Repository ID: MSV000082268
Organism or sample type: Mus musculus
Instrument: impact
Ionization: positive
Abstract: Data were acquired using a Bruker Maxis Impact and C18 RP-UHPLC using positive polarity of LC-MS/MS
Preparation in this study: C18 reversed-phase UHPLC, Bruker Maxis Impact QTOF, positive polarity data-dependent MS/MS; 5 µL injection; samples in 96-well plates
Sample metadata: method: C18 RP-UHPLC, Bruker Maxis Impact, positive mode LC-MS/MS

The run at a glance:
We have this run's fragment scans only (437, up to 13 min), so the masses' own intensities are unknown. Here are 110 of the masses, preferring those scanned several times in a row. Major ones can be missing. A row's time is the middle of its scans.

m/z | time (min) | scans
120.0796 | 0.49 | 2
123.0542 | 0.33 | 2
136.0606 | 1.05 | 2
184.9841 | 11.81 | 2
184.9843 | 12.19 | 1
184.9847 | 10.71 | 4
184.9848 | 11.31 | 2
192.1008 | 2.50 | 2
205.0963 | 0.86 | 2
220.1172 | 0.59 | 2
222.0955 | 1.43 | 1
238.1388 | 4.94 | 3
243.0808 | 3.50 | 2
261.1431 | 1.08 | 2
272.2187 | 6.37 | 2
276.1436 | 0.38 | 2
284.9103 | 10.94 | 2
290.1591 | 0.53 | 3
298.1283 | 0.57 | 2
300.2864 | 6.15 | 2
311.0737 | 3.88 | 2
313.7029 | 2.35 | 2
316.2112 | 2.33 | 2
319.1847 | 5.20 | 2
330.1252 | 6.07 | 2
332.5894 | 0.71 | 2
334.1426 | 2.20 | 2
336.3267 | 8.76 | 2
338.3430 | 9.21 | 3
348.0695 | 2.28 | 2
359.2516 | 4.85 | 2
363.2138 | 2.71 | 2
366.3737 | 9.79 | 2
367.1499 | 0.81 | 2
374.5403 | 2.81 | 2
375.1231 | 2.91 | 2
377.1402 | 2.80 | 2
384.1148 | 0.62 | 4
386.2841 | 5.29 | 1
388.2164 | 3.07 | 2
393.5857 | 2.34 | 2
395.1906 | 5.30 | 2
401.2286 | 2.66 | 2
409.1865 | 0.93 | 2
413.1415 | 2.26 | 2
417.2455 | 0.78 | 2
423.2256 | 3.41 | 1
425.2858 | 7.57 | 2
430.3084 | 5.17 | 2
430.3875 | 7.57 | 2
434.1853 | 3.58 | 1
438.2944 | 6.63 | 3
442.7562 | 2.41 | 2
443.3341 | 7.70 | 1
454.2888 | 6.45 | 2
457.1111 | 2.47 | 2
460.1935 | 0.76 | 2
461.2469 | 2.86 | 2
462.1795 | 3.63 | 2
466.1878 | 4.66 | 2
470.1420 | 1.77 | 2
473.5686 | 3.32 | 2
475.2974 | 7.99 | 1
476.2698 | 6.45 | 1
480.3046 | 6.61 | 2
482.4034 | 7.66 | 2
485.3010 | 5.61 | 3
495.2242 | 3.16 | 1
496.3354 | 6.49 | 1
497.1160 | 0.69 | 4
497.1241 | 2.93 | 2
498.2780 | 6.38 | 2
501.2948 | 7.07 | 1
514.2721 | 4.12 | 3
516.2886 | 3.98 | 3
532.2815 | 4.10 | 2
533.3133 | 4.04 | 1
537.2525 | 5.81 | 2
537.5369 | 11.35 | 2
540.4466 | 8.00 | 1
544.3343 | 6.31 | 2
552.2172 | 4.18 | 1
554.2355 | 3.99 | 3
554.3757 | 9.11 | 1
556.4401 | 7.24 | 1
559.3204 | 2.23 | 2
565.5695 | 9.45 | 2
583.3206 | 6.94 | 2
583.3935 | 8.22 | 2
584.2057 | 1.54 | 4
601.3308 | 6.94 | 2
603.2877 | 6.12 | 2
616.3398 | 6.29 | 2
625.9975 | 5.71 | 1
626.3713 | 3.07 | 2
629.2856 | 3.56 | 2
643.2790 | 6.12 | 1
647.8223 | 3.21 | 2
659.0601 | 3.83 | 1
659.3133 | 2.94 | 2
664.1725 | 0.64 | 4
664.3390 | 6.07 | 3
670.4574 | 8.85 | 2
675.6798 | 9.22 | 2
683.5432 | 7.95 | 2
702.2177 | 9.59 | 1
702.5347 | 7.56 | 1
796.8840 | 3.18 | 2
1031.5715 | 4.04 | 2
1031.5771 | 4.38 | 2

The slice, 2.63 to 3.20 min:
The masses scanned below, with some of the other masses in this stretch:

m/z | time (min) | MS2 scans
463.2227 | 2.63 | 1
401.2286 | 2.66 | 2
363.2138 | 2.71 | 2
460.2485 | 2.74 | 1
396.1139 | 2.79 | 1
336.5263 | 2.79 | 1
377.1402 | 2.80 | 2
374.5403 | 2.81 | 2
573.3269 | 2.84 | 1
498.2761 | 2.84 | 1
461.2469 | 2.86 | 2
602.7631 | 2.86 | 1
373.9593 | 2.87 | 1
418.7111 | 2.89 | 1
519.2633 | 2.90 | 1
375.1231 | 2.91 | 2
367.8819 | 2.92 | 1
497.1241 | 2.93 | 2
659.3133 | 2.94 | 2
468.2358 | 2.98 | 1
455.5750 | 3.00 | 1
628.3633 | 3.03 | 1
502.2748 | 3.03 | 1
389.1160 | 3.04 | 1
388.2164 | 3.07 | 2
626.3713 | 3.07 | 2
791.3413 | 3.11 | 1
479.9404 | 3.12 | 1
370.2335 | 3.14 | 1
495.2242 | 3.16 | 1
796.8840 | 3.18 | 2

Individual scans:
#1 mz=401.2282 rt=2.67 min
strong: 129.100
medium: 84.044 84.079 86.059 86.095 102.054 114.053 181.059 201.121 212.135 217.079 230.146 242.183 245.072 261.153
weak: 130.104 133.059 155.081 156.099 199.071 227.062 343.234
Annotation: By mass alone: 102.054 C4H8NO2+, 86.095 C5H12N+, 86.059 C4H8NO+, 84.079 C5H10N+. Possible markers: 86.095 (leucine or isoleucine immonium), 84.079 (lysine or pipecolate immonium).

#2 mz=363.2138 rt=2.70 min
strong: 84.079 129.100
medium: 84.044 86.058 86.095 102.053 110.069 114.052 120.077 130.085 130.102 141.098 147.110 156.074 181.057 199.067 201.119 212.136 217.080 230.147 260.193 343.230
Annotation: By mass alone: 147.110 C6H15N2O2+, 102.053 C4H8NO2+, 86.095 C5H12N+, 86.058 C4H8NO+, 84.079 C5H10N+. Possible markers: 86.095 (leucine or isoleucine immonium), 84.079 (lysine or pipecolate immonium).

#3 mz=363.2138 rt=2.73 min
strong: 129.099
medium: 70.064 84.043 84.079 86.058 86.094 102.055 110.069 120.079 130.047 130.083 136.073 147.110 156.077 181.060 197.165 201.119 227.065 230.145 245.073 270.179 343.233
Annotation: By mass alone: 102.055 C4H8NO2+, 86.094 C5H12N+, 86.058 C4H8NO+, 84.079 C5H10N+, 70.064 C4H8N+. Possible markers: 84.079 (lysine or pipecolate immonium).

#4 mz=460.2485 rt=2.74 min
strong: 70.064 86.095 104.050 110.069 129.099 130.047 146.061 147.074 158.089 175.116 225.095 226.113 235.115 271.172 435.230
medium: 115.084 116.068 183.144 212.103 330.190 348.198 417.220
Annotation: By mass alone: 147.074 C5H11N2O3+, 116.068 C5H10NO2+, 115.084 C5H11N2O+, 86.095 C5H12N+, 70.064 C4H8N+. Possible markers: 86.095 (leucine or isoleucine immonium), 70.064 (proline immonium).

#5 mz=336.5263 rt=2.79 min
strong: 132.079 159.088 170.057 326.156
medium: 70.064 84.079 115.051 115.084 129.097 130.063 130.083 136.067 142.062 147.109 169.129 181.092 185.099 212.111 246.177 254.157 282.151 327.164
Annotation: By mass alone: 115.084 C5H11N2O+, 84.079 C5H10N+, 70.064 C4H8N+. Possible markers: 84.079 (lysine or pipecolate immonium), 70.064 (proline immonium).

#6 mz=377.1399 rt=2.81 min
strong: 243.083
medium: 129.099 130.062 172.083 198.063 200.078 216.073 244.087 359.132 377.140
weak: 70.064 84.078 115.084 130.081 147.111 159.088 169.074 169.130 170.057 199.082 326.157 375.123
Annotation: C17H20N4O6, seen as [M+H]+; assigned to Riboflavin, Cc1cc2nc3c(=O)[nH]c(=O)nc-3n(CC(O)C(O)C(O)CO)c2cc1C. Confidence 0.91. Likely class: Pteridines and derivatives.
Peaks:
  377.140 precursor
  359.132 C17H19N4O5+
  198.063 C11H8N3O+
  169.074 C11H9N2+
  70.064 C4H8N+
Ranked candidates for C17H20N4O6 [M+H]+:
  0.91 Riboflavin, Cc1cc2nc3c(=O)[nH]c(=O)nc-3n(CC(O)C(O)C(O)CO)c2cc1C
  0.09 something else

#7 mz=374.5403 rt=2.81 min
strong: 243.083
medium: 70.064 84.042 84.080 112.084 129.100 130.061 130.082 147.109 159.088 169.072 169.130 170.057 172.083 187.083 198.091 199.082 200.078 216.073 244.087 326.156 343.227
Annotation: By mass alone: 84.080 C5H10N+, 70.064 C4H8N+.

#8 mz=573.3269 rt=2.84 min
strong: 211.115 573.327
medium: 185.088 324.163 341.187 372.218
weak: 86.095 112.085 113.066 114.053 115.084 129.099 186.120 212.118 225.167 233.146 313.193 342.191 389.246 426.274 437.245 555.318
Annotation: Likely formula C24H44N8O8 ([M+H]+, ion C24H45N8O8+). Confidence 0.74.
Peaks:
  573.327 precursor
  555.318 C24H43N8O7+
  225.167 C6H21N6O3+
  112.085 C5H10N3+
  86.095 C5H12N+

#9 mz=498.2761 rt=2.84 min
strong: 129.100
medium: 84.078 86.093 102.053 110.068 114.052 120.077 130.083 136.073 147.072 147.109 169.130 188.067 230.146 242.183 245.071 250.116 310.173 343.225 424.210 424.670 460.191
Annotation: By mass alone: 102.053 C4H8NO2+, 84.078 C5H10N+. Possible markers: 84.078 (lysine or pipecolate immonium).

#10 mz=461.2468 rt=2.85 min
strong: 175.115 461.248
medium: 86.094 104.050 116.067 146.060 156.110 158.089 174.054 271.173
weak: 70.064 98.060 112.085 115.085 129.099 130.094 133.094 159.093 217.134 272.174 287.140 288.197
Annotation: Likely formula C19H36N6O5S ([M+H]+, ion C19H37N6O5S+). Confidence 0.94. Likely class: Polypeptides.
Peaks:
  461.248 precursor
  288.197 C15H30NO2S+
  175.115 C9H19OS+
  174.054 C10H8NO2+
  146.060 C9H8NO+
  115.085 C5H11N2O+
  112.085 C5H10N3+
  104.050 C7H6N+
  98.060 C5H8NO+
  86.094 C5H12N+
  70.064 C4H8N+

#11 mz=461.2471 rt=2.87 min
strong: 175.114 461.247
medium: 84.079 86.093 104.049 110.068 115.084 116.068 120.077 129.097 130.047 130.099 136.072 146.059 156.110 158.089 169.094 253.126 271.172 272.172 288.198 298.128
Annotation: Likely formula C19H36N6O5S ([M+H]+, ion C19H37N6O5S+). A better scan would help confirm this. Confidence 0.89.
Peaks:
  461.247 precursor
  175.114 C9H19OS+
  146.059 C9H8NO+
  136.072 C3H10N3O3+
  104.049 C7H6N+
  84.079 C5H10N+

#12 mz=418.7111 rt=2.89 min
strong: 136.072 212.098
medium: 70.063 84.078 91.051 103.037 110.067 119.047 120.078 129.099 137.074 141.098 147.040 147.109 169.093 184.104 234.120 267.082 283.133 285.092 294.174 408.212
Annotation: By mass alone: 103.037 C4H7O3+, 84.078 C5H10N+, 70.063 C4H8N+. Possible markers: 70.063 (proline immonium).

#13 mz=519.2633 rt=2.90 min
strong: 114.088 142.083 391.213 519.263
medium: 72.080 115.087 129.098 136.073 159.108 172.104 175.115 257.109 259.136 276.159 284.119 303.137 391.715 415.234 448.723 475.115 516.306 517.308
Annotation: By mass alone: 115.087 C5H11N2O+, 72.080 C4H10N+.

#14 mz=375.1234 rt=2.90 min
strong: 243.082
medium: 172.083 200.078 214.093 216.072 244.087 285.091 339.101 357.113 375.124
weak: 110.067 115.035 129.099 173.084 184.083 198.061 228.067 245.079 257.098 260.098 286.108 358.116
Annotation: Likely formula C17H18N4O6 ([M+H]+, ion C17H19N4O6+). Confidence 0.95. Likely class: Pteridines and derivatives.
Peaks:
  375.124 precursor
  357.113 C17H17N4O5+
  243.082 C11H15O6+
Ranked candidates for C17H18N4O6 [M+H]+:
  0.27 Cc1cc2nc3c(=O)[nH]c(=O)nc-3n(CC(O)C(O)C(=O)CO)c2cc1C
  0.06 Cc1cc2nc3c(=O)[nH]c(=O)nc-3n(CC3OC(O)C(O)C3O)c2cc1C
  0.67 something else

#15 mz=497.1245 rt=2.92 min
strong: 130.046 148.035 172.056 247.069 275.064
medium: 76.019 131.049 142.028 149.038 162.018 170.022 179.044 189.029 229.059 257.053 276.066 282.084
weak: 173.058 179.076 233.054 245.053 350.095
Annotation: Likely formula C20H24N4O9S ([M+H]+, ion C20H25N4O9S+). Confidence 0.81. Likely class: Carboxylic acids and derivatives.
Peaks:
  282.084 C15H12N3O3+
  179.076 C4H11N4O4+
  179.044 C8H7N2O3+
  148.035 C3H6N3O4+
Ranked candidates for C20H24N4O9S [M+H]+:
  0.10 CC(=O)NC(CCC(=O)NC(CSC(=O)c1ccccc1NC=O)C(=O)NCC(=O)O)C(=O)O (in silico)
  0.90 something else

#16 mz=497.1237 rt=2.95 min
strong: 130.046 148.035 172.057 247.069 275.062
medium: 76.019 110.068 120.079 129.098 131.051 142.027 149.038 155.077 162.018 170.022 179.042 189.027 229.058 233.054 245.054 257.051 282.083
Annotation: Likely formula C20H24N4O9S ([M+H]+, ion C20H25N4O9S+). Confidence 0.76. Likely class: Carboxylic acids and derivatives.
Peaks:
  282.083 C15H12N3O3+
  179.042 C8H7N2O3+
  148.035 C3H6N3O4+
  120.079 C8H10N+

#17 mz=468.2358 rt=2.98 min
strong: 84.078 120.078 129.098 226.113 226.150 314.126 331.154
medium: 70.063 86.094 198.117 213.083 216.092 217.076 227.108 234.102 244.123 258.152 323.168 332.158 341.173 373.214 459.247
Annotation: By mass alone: 86.094 C5H12N+, 84.078 C5H10N+, 70.063 C4H8N+. Possible markers: 86.094 (leucine or isoleucine immonium), 84.078 (lysine or pipecolate immonium), 70.063 (proline immonium).

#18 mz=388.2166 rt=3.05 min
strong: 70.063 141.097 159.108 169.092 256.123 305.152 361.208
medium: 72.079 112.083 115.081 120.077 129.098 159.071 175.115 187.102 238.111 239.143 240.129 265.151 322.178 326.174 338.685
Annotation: Mass differences fit HCN to 361.208. By mass alone: 72.079 C4H10N+, 70.063 C4H8N+. Possible markers: 70.063 (proline immonium).

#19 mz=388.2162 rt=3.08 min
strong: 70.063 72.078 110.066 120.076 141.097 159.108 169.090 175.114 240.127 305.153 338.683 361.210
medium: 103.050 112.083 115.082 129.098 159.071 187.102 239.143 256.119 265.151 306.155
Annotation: By mass alone: 72.078 C4H10N+, 70.063 C4H8N+. Possible markers: 70.063 (proline immonium).

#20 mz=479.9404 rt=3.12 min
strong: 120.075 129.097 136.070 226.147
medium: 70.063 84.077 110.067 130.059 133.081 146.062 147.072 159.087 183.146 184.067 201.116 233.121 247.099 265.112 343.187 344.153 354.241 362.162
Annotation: By mass alone: 70.063 C4H8N+. Possible markers: 70.063 (proline immonium).

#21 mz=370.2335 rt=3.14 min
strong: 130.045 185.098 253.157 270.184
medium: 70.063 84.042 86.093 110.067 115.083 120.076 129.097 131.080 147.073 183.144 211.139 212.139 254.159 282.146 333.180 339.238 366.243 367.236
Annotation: By mass alone: 70.063 C4H8N+.

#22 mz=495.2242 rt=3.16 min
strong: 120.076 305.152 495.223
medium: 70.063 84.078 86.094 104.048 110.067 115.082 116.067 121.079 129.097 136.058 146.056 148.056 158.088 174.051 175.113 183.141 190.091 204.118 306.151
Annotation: By mass alone: 86.094 C5H12N+, 70.063 C4H8N+.

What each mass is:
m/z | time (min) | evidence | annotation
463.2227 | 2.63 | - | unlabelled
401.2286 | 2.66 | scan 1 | unlabelled
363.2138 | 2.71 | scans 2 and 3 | unlabelled
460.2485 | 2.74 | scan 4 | unlabelled
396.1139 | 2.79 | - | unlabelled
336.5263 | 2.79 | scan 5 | unlabelled
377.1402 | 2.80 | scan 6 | Riboflavin, C17H20N4O6 [M+H]+
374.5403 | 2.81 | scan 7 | unlabelled
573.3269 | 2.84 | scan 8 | probably C24H44N8O8 [M+H]+
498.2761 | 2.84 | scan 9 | unlabelled
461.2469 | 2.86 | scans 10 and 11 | probably C19H36N6O5S [M+H]+
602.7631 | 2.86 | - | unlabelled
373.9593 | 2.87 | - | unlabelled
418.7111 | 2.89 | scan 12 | unlabelled
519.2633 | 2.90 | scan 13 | unlabelled
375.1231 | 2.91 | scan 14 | probably C17H18N4O6 [M+H]+
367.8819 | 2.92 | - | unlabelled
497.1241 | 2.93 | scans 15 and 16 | probably C20H24N4O9S [M+H]+
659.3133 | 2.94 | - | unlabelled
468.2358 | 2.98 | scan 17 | unlabelled
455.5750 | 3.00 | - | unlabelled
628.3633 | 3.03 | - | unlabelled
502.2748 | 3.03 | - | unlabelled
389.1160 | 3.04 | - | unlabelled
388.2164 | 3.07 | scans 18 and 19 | unlabelled
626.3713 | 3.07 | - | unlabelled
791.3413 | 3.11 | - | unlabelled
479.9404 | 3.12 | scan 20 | unlabelled
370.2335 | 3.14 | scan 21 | unlabelled
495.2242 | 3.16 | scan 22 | unlabelled
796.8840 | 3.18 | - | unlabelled